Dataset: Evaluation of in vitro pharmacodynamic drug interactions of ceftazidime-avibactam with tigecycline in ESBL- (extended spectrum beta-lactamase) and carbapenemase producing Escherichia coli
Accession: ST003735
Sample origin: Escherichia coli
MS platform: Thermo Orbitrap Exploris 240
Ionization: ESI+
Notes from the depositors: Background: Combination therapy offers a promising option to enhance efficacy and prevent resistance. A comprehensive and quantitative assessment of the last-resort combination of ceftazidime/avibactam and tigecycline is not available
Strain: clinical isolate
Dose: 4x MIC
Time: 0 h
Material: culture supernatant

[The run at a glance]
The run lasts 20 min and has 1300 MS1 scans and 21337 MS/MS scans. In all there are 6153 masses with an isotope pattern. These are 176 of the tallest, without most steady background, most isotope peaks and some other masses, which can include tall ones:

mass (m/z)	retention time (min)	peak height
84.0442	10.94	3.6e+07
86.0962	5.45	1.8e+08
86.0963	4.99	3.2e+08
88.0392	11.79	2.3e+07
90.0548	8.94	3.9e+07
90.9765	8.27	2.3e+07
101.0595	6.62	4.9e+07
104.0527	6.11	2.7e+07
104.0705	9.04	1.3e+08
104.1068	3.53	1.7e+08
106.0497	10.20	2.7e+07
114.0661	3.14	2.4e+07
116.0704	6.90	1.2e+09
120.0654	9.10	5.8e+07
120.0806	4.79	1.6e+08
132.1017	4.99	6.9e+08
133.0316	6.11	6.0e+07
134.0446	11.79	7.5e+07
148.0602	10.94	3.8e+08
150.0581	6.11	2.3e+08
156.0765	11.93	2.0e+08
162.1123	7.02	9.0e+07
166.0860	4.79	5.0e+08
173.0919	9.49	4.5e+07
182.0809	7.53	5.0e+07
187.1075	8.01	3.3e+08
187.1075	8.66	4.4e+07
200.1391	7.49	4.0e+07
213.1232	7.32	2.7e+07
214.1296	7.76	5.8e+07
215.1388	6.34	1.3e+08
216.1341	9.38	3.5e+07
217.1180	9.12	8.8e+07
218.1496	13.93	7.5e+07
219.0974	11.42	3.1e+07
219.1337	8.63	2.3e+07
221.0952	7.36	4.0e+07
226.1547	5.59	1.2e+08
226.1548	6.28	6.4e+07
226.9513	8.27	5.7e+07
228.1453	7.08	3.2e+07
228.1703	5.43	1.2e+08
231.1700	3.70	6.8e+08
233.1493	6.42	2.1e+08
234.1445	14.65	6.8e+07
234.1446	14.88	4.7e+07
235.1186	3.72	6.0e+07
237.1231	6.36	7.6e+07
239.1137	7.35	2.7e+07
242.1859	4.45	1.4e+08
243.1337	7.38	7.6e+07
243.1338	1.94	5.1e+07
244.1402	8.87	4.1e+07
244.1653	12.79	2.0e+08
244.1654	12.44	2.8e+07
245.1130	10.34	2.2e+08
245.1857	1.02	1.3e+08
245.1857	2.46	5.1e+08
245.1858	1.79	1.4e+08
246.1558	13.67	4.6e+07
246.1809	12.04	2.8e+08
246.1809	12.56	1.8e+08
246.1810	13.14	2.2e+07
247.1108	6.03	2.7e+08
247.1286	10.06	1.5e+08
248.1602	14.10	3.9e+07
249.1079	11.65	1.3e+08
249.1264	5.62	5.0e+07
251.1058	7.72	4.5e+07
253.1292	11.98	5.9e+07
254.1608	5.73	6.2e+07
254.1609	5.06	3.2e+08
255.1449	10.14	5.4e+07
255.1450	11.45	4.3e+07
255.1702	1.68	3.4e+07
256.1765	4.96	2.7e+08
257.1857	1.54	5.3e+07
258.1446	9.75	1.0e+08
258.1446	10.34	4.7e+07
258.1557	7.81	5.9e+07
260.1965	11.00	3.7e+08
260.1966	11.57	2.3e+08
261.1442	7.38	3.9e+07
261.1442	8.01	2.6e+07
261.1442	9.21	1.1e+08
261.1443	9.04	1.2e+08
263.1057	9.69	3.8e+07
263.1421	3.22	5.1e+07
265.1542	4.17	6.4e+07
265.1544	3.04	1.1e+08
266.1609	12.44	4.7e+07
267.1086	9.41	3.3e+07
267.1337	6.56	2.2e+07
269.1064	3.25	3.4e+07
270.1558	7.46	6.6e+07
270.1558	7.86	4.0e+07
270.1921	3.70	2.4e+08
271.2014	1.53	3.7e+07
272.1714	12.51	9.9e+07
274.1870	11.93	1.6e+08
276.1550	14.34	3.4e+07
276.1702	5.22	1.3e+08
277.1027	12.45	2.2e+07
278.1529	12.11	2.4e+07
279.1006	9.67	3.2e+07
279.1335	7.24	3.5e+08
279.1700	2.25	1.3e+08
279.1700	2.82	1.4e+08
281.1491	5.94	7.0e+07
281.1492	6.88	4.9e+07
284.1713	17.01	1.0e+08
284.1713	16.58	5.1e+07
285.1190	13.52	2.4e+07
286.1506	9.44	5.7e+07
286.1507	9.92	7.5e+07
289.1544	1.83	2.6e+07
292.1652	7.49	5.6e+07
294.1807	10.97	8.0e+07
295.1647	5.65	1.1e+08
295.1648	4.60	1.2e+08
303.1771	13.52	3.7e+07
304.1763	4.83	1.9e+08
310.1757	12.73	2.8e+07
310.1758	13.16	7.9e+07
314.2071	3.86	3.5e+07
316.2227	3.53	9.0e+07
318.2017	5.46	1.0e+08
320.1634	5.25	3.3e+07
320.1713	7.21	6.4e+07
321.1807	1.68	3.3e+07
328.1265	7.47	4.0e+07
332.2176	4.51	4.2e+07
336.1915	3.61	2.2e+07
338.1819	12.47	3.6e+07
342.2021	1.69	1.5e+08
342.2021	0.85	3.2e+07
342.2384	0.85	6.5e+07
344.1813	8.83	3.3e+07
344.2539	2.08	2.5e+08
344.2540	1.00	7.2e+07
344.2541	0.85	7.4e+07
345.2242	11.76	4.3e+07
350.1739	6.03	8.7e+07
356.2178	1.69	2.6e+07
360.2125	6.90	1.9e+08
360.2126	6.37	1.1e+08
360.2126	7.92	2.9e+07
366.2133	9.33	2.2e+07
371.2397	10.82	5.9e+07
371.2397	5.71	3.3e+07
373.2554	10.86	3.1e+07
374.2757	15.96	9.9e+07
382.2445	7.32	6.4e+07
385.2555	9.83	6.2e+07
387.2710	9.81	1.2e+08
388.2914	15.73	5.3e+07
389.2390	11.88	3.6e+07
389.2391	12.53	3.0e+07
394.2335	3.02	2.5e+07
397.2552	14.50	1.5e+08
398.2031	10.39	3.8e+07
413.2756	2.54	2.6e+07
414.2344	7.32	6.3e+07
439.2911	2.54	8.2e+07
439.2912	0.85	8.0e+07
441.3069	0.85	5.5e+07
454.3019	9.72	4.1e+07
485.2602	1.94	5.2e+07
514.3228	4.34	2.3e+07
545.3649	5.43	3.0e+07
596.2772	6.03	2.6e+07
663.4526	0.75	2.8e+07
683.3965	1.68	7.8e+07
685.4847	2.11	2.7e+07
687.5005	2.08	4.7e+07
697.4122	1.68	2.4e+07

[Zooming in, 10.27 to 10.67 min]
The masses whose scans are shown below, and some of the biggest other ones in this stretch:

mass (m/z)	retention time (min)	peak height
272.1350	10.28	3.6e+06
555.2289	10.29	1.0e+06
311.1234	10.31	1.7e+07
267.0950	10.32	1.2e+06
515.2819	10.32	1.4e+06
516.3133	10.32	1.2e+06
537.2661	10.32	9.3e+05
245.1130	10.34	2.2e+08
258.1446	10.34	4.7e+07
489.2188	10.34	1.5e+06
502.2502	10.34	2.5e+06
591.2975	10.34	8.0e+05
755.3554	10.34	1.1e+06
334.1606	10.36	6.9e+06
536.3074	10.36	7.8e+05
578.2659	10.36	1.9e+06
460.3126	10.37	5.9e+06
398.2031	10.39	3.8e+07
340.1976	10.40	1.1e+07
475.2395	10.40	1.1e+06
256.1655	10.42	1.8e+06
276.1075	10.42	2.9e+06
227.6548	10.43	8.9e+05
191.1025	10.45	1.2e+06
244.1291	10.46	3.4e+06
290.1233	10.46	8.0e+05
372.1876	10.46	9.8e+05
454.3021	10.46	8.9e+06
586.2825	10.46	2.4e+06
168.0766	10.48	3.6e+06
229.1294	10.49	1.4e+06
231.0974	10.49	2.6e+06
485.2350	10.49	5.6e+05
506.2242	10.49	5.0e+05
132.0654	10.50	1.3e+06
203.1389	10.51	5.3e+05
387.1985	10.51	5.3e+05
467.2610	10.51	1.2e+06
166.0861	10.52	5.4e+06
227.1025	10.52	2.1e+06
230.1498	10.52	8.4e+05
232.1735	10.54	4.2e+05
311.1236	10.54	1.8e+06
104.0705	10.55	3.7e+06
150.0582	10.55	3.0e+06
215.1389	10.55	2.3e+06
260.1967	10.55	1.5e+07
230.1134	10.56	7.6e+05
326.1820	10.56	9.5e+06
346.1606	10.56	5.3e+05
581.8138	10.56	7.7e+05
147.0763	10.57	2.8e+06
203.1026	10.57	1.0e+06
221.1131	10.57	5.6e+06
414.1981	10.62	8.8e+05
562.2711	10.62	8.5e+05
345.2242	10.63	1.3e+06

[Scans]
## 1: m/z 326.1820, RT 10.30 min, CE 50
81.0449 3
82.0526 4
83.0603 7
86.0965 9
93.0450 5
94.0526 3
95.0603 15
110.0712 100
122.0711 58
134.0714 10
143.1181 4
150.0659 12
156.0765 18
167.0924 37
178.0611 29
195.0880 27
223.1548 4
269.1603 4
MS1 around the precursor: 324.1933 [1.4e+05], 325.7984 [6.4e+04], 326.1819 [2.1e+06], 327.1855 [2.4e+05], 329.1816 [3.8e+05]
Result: Likely formula C14H23N5O4 ([M+H]+, ion C14H24N5O4+). Likely class: Polypeptides.
Peak assignments: m/z 83.0603 C4H7N2+ | m/z 86.0965 C5H12N+ | m/z 93.0450 C5H5N2+ | m/z 95.0603 C5H7N2+ | m/z 110.0712 C5H8N3+ | m/z 122.0711 C6H8N3+ | m/z 134.0714 C7H8N3+ | m/z 150.0659 C7H8N3O+ | m/z 156.0765 C6H10N3O2+ | m/z 167.0924 C7H11N4O+ | m/z 178.0611 C8H8N3O2+ | m/z 195.0880 C8H11N4O2+ | m/z 223.1548 C11H19N4O+ | m/z 269.1603 C12H21N4O3+ loss of C2H3NO
Structure candidates for C14H23N5O4 [M+H]+, most likely first: CC(C)CC(NC(=O)C(Cc1cnc[nH]1)NC(=O)CN)C(=O)O, p=0.11 | CCC(C)C(NC(=O)C(Cc1cnc[nH]1)NC(=O)CN)C(=O)O, p=0.07 | something else, p=0.82

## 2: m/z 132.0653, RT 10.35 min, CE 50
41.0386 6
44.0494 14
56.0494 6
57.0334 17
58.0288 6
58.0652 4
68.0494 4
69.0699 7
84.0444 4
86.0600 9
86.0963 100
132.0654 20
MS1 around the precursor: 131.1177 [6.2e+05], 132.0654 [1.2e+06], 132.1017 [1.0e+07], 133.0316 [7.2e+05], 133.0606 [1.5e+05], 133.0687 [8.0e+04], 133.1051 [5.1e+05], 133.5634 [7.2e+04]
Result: Composition C5H10NO3+; not identified further. Much of the strong signal is not assigned to this ion. The spectrum may be mixed.

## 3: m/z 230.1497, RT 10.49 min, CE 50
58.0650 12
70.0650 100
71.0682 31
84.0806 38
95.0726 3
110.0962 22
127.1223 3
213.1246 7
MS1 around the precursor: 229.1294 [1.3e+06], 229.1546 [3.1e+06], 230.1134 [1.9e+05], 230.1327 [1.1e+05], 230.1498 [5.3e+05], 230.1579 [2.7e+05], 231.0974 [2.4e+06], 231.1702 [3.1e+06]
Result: Likely formula C10H19N3O3 ([M+H]+, ion C10H20N3O3+). Likely class: Carboxylic acids and derivatives. The spectrum may be mixed.
Peak assignments: m/z 58.0650 C3H8N+ | m/z 70.0650 C4H8N+ | m/z 84.0806 C5H10N+ | m/z 110.0962 C7H12N+

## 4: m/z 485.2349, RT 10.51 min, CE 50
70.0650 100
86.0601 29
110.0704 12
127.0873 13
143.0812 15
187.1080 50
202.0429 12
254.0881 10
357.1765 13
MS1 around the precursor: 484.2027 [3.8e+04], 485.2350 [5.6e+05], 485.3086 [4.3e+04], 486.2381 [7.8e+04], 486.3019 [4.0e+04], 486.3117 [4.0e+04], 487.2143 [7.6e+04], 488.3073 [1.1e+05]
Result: Likely formula C20H32N6O8 ([M+H]+, ion C20H33N6O8+). Likely class: Polypeptides.
Peak assignments: m/z 70.0650 C4H8N+ | m/z 86.0601 C4H8NO+ | m/z 110.0704 C5H8N3+ | m/z 127.0873 C6H11N2O+ | m/z 143.0812 C6H11N2O2+ | m/z 187.1080 C8H15N2O3+ | m/z 254.0881 C9H12N5O4+ | m/z 357.1765 C15H25N4O6+

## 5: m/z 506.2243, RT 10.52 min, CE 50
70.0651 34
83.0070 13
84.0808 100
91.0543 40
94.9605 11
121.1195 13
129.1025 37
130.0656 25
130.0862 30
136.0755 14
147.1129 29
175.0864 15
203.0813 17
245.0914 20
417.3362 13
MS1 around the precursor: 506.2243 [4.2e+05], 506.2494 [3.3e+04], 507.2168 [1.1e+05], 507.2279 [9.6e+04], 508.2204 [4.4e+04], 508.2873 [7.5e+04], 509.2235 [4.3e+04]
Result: Tentative formulas, best first: C23H32N5O8+, score 0.23. Small ions: 147.1129 C6H15N2O2+, 136.0755 C8H10NO+, 130.0862 C6H12NO2+, 129.1025 C6H13N2O+, 91.0543 C7H7+, 84.0808 C5H10N+, 70.0651 C4H8N+. Possible markers: 91.0543 (benzyl or tropylium), 84.0808 (lysine or pipecolate immonium), 70.0651 (proline immonium).

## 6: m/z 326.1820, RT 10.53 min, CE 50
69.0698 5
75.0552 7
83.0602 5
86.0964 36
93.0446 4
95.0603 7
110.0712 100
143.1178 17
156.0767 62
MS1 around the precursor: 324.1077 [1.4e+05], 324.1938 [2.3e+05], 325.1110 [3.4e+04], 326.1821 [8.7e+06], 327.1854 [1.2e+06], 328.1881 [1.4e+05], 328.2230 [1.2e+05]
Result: Tentatively CCC(C)C(NC(=O)CN)C(=O)NC(Cc1cnc[nH]1)C(=O)O or a related isomer (C14H23N5O4, [M+H]+). Likely class: Polypeptides.
Peak assignments: m/z 69.0698 C5H9+ | m/z 75.0552 C2H7N2O+ | m/z 83.0602 C4H7N2+ | m/z 86.0964 C5H12N+ | m/z 93.0446 C5H5N2+ | m/z 95.0603 C5H7N2+ | m/z 110.0712 C5H8N3+ | m/z 143.1178 C7H15N2O+ | m/z 156.0767 C6H10N3O2+
Structure candidates for C14H23N5O4 [M+H]+, most likely first: CCC(C)C(NC(=O)CN)C(=O)NC(Cc1cnc[nH]1)C(=O)O, p=0.38 | CC(C)CC(NC(=O)CN)C(=O)NC(Cc1cnc[nH]1)C(=O)O, p=0.05 | something else, p=0.57

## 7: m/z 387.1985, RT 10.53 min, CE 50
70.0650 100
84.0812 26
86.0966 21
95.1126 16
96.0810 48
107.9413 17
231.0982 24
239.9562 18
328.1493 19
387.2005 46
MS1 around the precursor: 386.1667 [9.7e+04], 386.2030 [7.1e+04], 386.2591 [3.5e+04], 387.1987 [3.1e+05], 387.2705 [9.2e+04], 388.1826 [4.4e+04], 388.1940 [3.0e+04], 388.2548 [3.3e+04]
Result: Small ions: 96.0810 C6H10N+, 86.0966 C5H12N+, 70.0650 C4H8N+. Possible markers: 86.0966 (leucine or isoleucine immonium), 70.0650 (proline immonium).

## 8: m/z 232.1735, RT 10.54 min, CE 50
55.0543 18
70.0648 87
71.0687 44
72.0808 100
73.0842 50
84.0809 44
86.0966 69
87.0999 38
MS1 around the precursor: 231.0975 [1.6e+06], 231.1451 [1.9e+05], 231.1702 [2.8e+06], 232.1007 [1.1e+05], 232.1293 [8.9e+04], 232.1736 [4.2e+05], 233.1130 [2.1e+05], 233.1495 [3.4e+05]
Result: Likely formula C11H22N2O3 ([M+H]+, ion C11H23N2O3+). Likely class: Carboxylic acids and derivatives. The selected precursor is its M+1 isotope peak.

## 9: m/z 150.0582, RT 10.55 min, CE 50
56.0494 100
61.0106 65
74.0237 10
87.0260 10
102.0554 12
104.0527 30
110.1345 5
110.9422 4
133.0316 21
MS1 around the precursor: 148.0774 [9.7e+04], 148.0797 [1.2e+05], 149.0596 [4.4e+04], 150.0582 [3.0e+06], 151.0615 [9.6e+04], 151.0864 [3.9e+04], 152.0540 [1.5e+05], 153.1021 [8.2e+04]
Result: Methionine, C5H11NO2S, [M+H]+, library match (level 2). SMILES CSCCC(N)C(=O)O. Belongs to Carboxylic acids and derivatives.
Peak assignments: m/z 56.0494 C3H6N+ loss of C2H6O2S | m/z 61.0106 C2H5S+ loss of C3H7NO2 | m/z 74.0237 C2H4NO2+ loss of C3H8S | m/z 87.0260 C4H7S+ loss of CH5NO2 | m/z 102.0554 C4H8NO2+ loss of CH4S | m/z 104.0527 C4H10NS+ loss of CH2O2 | m/z 133.0316 C5H9O2S+ loss of NH3

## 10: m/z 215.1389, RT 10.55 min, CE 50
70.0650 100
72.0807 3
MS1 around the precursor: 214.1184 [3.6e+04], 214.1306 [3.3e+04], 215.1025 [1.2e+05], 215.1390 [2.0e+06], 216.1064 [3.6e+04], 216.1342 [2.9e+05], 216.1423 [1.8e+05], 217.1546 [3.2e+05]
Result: Level 3: C10H18N2O3 | [M+H]+ | H-Pro-Val-OH or isomer | CC(C)C(NC(=O)C1CCCN1)C(=O)O. Class: Carboxylic acids and derivatives.
Peak assignments: m/z 70.0650 C4H8N+ | m/z 72.0807 C4H10N+

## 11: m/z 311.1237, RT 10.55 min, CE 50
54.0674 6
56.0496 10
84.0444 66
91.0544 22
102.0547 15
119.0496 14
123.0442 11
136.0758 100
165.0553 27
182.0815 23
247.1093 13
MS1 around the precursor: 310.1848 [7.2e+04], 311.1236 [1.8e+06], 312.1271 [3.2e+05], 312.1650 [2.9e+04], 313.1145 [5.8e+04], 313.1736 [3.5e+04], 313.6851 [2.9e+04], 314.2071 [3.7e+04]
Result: Neutral formula C14H18N2O6 ([M+H]+); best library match alpha-Glutamyl-Tyrosine, SMILES NC(CCC(=O)O)C(O)=NC(Cc1ccc(O)cc1)C(=O)O. (Organic acids and derivatives / Carboxylic acids and derivatives).
Peak assignments: m/z 56.0496 C3H6N+ | m/z 84.0444 C4H6NO+ | m/z 102.0547 C4H8NO2+ (*C(N)CCC(=O)O) | m/z 119.0496 C8H7O+ | m/z 123.0442 C7H7O2+ | m/z 136.0758 C8H10NO+ tyrosine immonium | m/z 165.0553 C9H9O3+ (*C(Cc1ccc(O)cc1)C(=O)O) | m/z 182.0815 C9H12NO3+

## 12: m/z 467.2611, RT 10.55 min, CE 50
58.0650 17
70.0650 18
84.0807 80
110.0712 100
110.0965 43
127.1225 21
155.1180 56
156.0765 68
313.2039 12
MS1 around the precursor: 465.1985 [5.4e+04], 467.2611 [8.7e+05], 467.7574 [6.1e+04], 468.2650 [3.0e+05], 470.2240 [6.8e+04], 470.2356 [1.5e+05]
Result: Tentative formulas, best first: C21H35N6O6+, score 0.68. If right, neutral C21H34N6O6, [M+H]+. If C21H35N6O6+: fragment formulas: 156.0765 C6H10N3O2+, 155.1180 C8H15N2O+, 127.1225 C7H15N2+, 110.0965 C7H12N+, 110.0712 C5H8N3+, 84.0807 C5H10N+, 70.0650 C4H8N+, 58.0650 C3H8N+.

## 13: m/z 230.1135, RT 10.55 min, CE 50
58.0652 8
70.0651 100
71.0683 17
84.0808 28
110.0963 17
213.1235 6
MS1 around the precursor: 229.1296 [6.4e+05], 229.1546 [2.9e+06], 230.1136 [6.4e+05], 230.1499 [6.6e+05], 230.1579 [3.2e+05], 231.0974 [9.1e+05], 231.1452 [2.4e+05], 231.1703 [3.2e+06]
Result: Tentatively prolylasparagine, NC(=O)CC(NC(=O)C1CCCN1)C(=O)O or a related isomer (C9H15N3O4, [M+H]+). The spectrum may be mixed.
Peak assignments: m/z 58.0652 C3H8N+ | m/z 70.0651 C4H8N+ | m/z 84.0808 C5H10N+ | m/z 110.0963 C7H12N+

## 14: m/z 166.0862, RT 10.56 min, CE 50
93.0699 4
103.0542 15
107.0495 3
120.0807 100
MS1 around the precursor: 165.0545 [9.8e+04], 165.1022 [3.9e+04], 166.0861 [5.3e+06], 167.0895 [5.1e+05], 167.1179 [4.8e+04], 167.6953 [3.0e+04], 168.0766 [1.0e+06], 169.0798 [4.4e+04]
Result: Neutral formula C9H11NO2 ([M+H]+); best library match Phenylalanine, SMILES NC(Cc1ccccc1)C(=O)O. Isomers are not excluded. Compound class: Organic acids and derivatives > Carboxylic acids and derivatives.
Peak assignments: m/z 93.0699 C7H9+ loss of C2H3NO2 | m/z 103.0542 C8H7+ loss of CH5NO2 | m/z 107.0495 C7H7O+ loss of C2H5NO | m/z 120.0807 C8H10N+ loss of CH2O2

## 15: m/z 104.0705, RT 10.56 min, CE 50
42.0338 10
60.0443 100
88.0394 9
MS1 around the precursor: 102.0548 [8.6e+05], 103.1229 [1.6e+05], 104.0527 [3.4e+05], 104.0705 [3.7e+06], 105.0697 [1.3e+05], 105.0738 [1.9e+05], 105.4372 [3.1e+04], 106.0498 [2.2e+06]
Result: Composition C4H10NO2+; not identified further.
Peak assignments: m/z 42.0338 C2H4N+ loss of C2H6O2 | m/z 60.0443 C2H6NO+ loss of C2H4O | m/z 88.0394 C3H6NO2+ loss of CH4

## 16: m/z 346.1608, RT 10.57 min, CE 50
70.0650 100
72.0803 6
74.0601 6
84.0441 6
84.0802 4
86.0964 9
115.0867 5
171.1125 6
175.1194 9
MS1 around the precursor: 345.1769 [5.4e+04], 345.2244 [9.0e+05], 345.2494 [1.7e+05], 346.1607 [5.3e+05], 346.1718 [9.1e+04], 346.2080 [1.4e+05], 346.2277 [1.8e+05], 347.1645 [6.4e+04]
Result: Tentatively Pro-Thr-Glu, CC(O)C(NC(=O)C1CCCN1)C(=O)NC(CCC(=O)O)C(=O)O or a related isomer (C14H23N3O7, [M+H]+).
Peak assignments: m/z 70.0650 C4H8N+ | m/z 72.0803 C4H10N+ | m/z 74.0601 C3H8NO+ | m/z 84.0441 C4H6NO+ | m/z 84.0802 C5H10N+ | m/z 86.0964 C5H12N+ | m/z 115.0867 C5H11N2O+ | m/z 171.1125 C8H15N2O2+
Structure candidates for C14H23N3O7 [M+H]+, most likely first: Pro-Thr-Glu, CC(O)C(NC(=O)C1CCCN1)C(=O)NC(CCC(=O)O)C(=O)O, p=0.19 | something else, p=0.81

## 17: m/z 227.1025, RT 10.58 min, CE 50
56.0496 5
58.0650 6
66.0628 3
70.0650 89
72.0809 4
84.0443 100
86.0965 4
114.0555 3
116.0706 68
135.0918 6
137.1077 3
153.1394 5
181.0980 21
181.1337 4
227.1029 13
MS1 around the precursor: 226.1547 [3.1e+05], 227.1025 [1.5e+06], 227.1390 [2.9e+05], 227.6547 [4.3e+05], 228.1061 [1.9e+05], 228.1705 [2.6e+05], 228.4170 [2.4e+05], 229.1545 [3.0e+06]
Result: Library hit: PyroGlu-Pro; C10H14N2O4; [M+H]+; O=C1CCC(C(=O)N2CCCC2C(=O)O)N1. No standard was run, so an isomer is possible. Compound class: Organic acids and derivatives > Carboxylic acids and derivatives.
Peak assignments: m/z 56.0496 C3H6N+ | m/z 70.0650 C4H8N+ pyrrolinium (proline/pyrrolidine immonium) | m/z 84.0443 C4H6NO+ (*C1CCC(=O)N1) | m/z 116.0706 C5H10NO2+ | m/z 135.0918 C8H11N2+ loss of C2H4O4 | m/z 181.0980 C9H13N2O2+ loss of CH2O2 | m/z 227.1029 C10H15N2O4+ (precursor)

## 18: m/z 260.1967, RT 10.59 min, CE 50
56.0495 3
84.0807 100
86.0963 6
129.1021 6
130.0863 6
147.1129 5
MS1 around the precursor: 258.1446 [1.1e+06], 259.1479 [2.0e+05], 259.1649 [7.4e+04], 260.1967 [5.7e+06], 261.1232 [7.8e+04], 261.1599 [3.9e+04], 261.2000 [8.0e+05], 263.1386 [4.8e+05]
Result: Putatively H-Lys-Leu-OH (C12H25N3O3, [M+H]+): CC(C)CC(NC(=O)C(N)CCCCN)C(=O)O Stereochemistry is not determined. (Organic acids and derivatives > Carboxylic acids and derivatives).
Peak assignments: m/z 56.0495 C3H6N+ | m/z 84.0807 C5H10N+ | m/z 86.0963 C5H12N+ | m/z 129.1021 C6H13N2O+ | m/z 130.0863 C6H12NO2+ | m/z 147.1129 C6H15N2O2+

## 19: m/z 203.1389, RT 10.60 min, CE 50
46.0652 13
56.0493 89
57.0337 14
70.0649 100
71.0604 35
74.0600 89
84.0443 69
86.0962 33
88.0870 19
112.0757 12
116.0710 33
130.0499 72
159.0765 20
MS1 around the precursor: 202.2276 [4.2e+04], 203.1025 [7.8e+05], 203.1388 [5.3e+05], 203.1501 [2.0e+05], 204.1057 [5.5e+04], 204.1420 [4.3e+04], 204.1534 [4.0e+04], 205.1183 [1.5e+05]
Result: Likely formula C9H18N2O3 ([M+H]+, ion C9H19N2O3+). Likely class: Carboxylic acids and derivatives.
Peak assignments: m/z 46.0652 C2H8N+ | m/z 56.0493 C3H6N+ | m/z 57.0337 C3H5O+ | m/z 70.0649 C4H8N+ | m/z 71.0604 C3H7N2+ | m/z 74.0600 C3H8NO+ | m/z 84.0443 C4H6NO+ | m/z 86.0962 C5H12N+ | m/z 112.0757 C6H10NO+ loss of C3H9NO2 | m/z 116.0710 C5H10NO2+ loss of C4H9NO | m/z 130.0499 C5H8NO3+ loss of C4H11N | m/z 159.0765 C6H11N2O3+ loss of C3H8

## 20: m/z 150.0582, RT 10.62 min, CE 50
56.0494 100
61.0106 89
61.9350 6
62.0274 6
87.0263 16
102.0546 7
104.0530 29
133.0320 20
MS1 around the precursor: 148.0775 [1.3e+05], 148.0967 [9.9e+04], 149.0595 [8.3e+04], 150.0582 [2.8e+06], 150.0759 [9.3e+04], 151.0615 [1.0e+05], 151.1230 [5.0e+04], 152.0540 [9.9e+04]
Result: C5H11NO2S, seen as [M+H]+. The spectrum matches Methionine, CSCCC(N)C(=O)O (MSI level 2). (Organic acids and derivatives > Carboxylic acids and derivatives).
Peak assignments: m/z 56.0494 C3H6N+ loss of C2H6O2S | m/z 61.0106 C2H5S+ loss of C3H7NO2 | m/z 87.0263 C4H7S+ loss of CH5NO2 | m/z 102.0546 C4H8NO2+ loss of CH4S | m/z 104.0530 C4H10NS+ loss of CH2O2 | m/z 133.0320 C5H9O2S+ loss of NH3

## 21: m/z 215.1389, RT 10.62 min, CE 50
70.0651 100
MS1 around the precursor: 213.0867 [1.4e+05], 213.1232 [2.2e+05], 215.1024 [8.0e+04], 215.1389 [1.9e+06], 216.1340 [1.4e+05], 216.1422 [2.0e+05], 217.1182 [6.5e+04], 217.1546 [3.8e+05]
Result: Likely H-Pro-Val-OH, CC(C)C(NC(=O)C1CCCN1)C(=O)O or a close isomer (C10H18N2O3, [M+H]+). Likely class: Carboxylic acids and derivatives.
Peak assignments: m/z 70.0651 C4H8N+

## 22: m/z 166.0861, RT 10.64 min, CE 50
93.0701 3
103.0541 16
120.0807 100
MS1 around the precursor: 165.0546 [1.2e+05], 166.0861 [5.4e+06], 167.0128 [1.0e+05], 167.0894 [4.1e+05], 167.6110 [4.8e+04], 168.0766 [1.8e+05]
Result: Phenylalanine, C9H11NO2, [M+H]+, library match (level 2). SMILES OC(=O)C(N)Cc1ccccc1 A positional isomer or stereoisomer could give the same spectrum. Compound class: Carboxylic acids and derivatives.
Peak assignments: m/z 93.0701 C7H9+ loss of C2H3NO2 | m/z 103.0541 C8H7+ loss of CH5NO2 | m/z 120.0807 C8H10N+ loss of CH2O2

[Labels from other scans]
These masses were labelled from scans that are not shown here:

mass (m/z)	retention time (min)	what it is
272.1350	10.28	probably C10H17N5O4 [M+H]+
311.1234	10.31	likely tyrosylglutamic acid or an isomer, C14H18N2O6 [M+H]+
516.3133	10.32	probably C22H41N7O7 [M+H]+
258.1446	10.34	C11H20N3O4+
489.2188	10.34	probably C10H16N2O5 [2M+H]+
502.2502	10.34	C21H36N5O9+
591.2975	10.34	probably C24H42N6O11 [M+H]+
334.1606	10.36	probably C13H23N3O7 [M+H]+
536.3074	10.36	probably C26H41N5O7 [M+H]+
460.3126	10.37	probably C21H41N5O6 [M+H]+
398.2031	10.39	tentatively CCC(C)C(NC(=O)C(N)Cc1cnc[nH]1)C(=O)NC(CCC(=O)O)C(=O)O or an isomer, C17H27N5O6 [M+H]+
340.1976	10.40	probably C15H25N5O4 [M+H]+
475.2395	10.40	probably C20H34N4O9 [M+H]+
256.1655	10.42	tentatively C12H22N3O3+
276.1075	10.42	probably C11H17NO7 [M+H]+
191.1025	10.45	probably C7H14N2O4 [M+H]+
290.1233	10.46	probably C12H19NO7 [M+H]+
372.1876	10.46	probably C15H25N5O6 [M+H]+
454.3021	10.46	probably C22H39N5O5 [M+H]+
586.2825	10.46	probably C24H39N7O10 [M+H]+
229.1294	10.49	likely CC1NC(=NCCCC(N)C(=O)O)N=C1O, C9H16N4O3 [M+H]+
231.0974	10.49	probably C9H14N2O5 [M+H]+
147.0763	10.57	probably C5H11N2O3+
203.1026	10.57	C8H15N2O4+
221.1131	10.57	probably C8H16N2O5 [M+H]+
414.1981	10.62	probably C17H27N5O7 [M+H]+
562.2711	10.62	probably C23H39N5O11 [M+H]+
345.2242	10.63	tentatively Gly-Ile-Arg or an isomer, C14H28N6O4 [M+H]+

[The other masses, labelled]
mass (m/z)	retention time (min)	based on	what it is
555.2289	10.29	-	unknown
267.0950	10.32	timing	probably [M+Na]+ of the molecule that gives 489.2188 (C10H16N2O5)
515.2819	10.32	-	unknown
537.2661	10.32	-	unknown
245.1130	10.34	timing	probably [M+H]+ of the molecule that gives 489.2188 (C10H16N2O5)
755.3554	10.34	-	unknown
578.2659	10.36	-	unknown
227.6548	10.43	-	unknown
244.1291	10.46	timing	probably [M+NH4]+ of the molecule that gives 227.1025 (putatively PyroGlu-Pro)
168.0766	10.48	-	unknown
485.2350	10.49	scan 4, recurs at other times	probably C20H32N6O8 [M+H]+ (perhaps background, or a peak's tail)
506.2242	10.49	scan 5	unknown
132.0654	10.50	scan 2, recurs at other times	probably C5H10NO3+ (the spectrum may be mixed) (perhaps background, or a peak's tail)
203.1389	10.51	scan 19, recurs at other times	probably C9H18N2O3 [M+H]+ (perhaps background, or a peak's tail)
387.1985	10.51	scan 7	unknown
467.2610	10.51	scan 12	unknown
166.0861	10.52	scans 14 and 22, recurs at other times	putatively Phenylalanine, C9H11NO2 [M+H]+ (perhaps background, or a peak's tail)
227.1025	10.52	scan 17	putatively PyroGlu-Pro, C10H14N2O4 [M+H]+
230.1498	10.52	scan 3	probably C10H19N3O3 [M+H]+ (the spectrum may be mixed)
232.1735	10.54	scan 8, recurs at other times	perhaps an isotope peak of C11H23N2O3+ (perhaps background, or a peak's tail)
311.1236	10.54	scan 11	putatively alpha-Glutamyl-Tyrosine, C14H18N2O6 [M+H]+
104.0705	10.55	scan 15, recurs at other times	C4H10NO2+ (perhaps background, or a peak's tail)
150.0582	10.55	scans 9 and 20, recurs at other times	putatively Methionine, C5H11NO2S [M+H]+ (perhaps background, or a peak's tail)
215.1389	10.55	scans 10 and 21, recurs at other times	likely H-Pro-Val-OH or an isomer, C10H18N2O3 [M+H]+ (perhaps background, or a peak's tail)
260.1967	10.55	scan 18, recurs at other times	putatively H-Lys-Leu-OH or an isomer, C12H25N3O3 [M+H]+ (perhaps background, or a peak's tail)
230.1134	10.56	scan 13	tentatively prolylasparagine or an isomer, C9H15N3O4 [M+H]+ (the spectrum may be mixed)
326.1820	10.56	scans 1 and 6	tentatively CCC(C)C(NC(=O)CN)C(=O)NC(Cc1cnc[nH]1)C(=O)O or an isomer, C14H23N5O4 [M+H]+
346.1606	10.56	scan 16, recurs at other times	tentatively Pro-Thr-Glu or an isomer, C14H23N3O7 [M+H]+ (perhaps background, or a peak's tail)
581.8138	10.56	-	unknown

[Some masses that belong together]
- At 10.34 min, 3 masses probably come from one molecule, C10H16N2O5: 489.2188 [2M+H]+, 245.1130 [M+H]+ and 267.0950 [M+Na]+.
- At 10.52 min, 2 masses probably come from one molecule, putatively PyroGlu-Pro (C10H14N2O4): 227.1025 [M+H]+ and 244.1291 [M+NH4]+.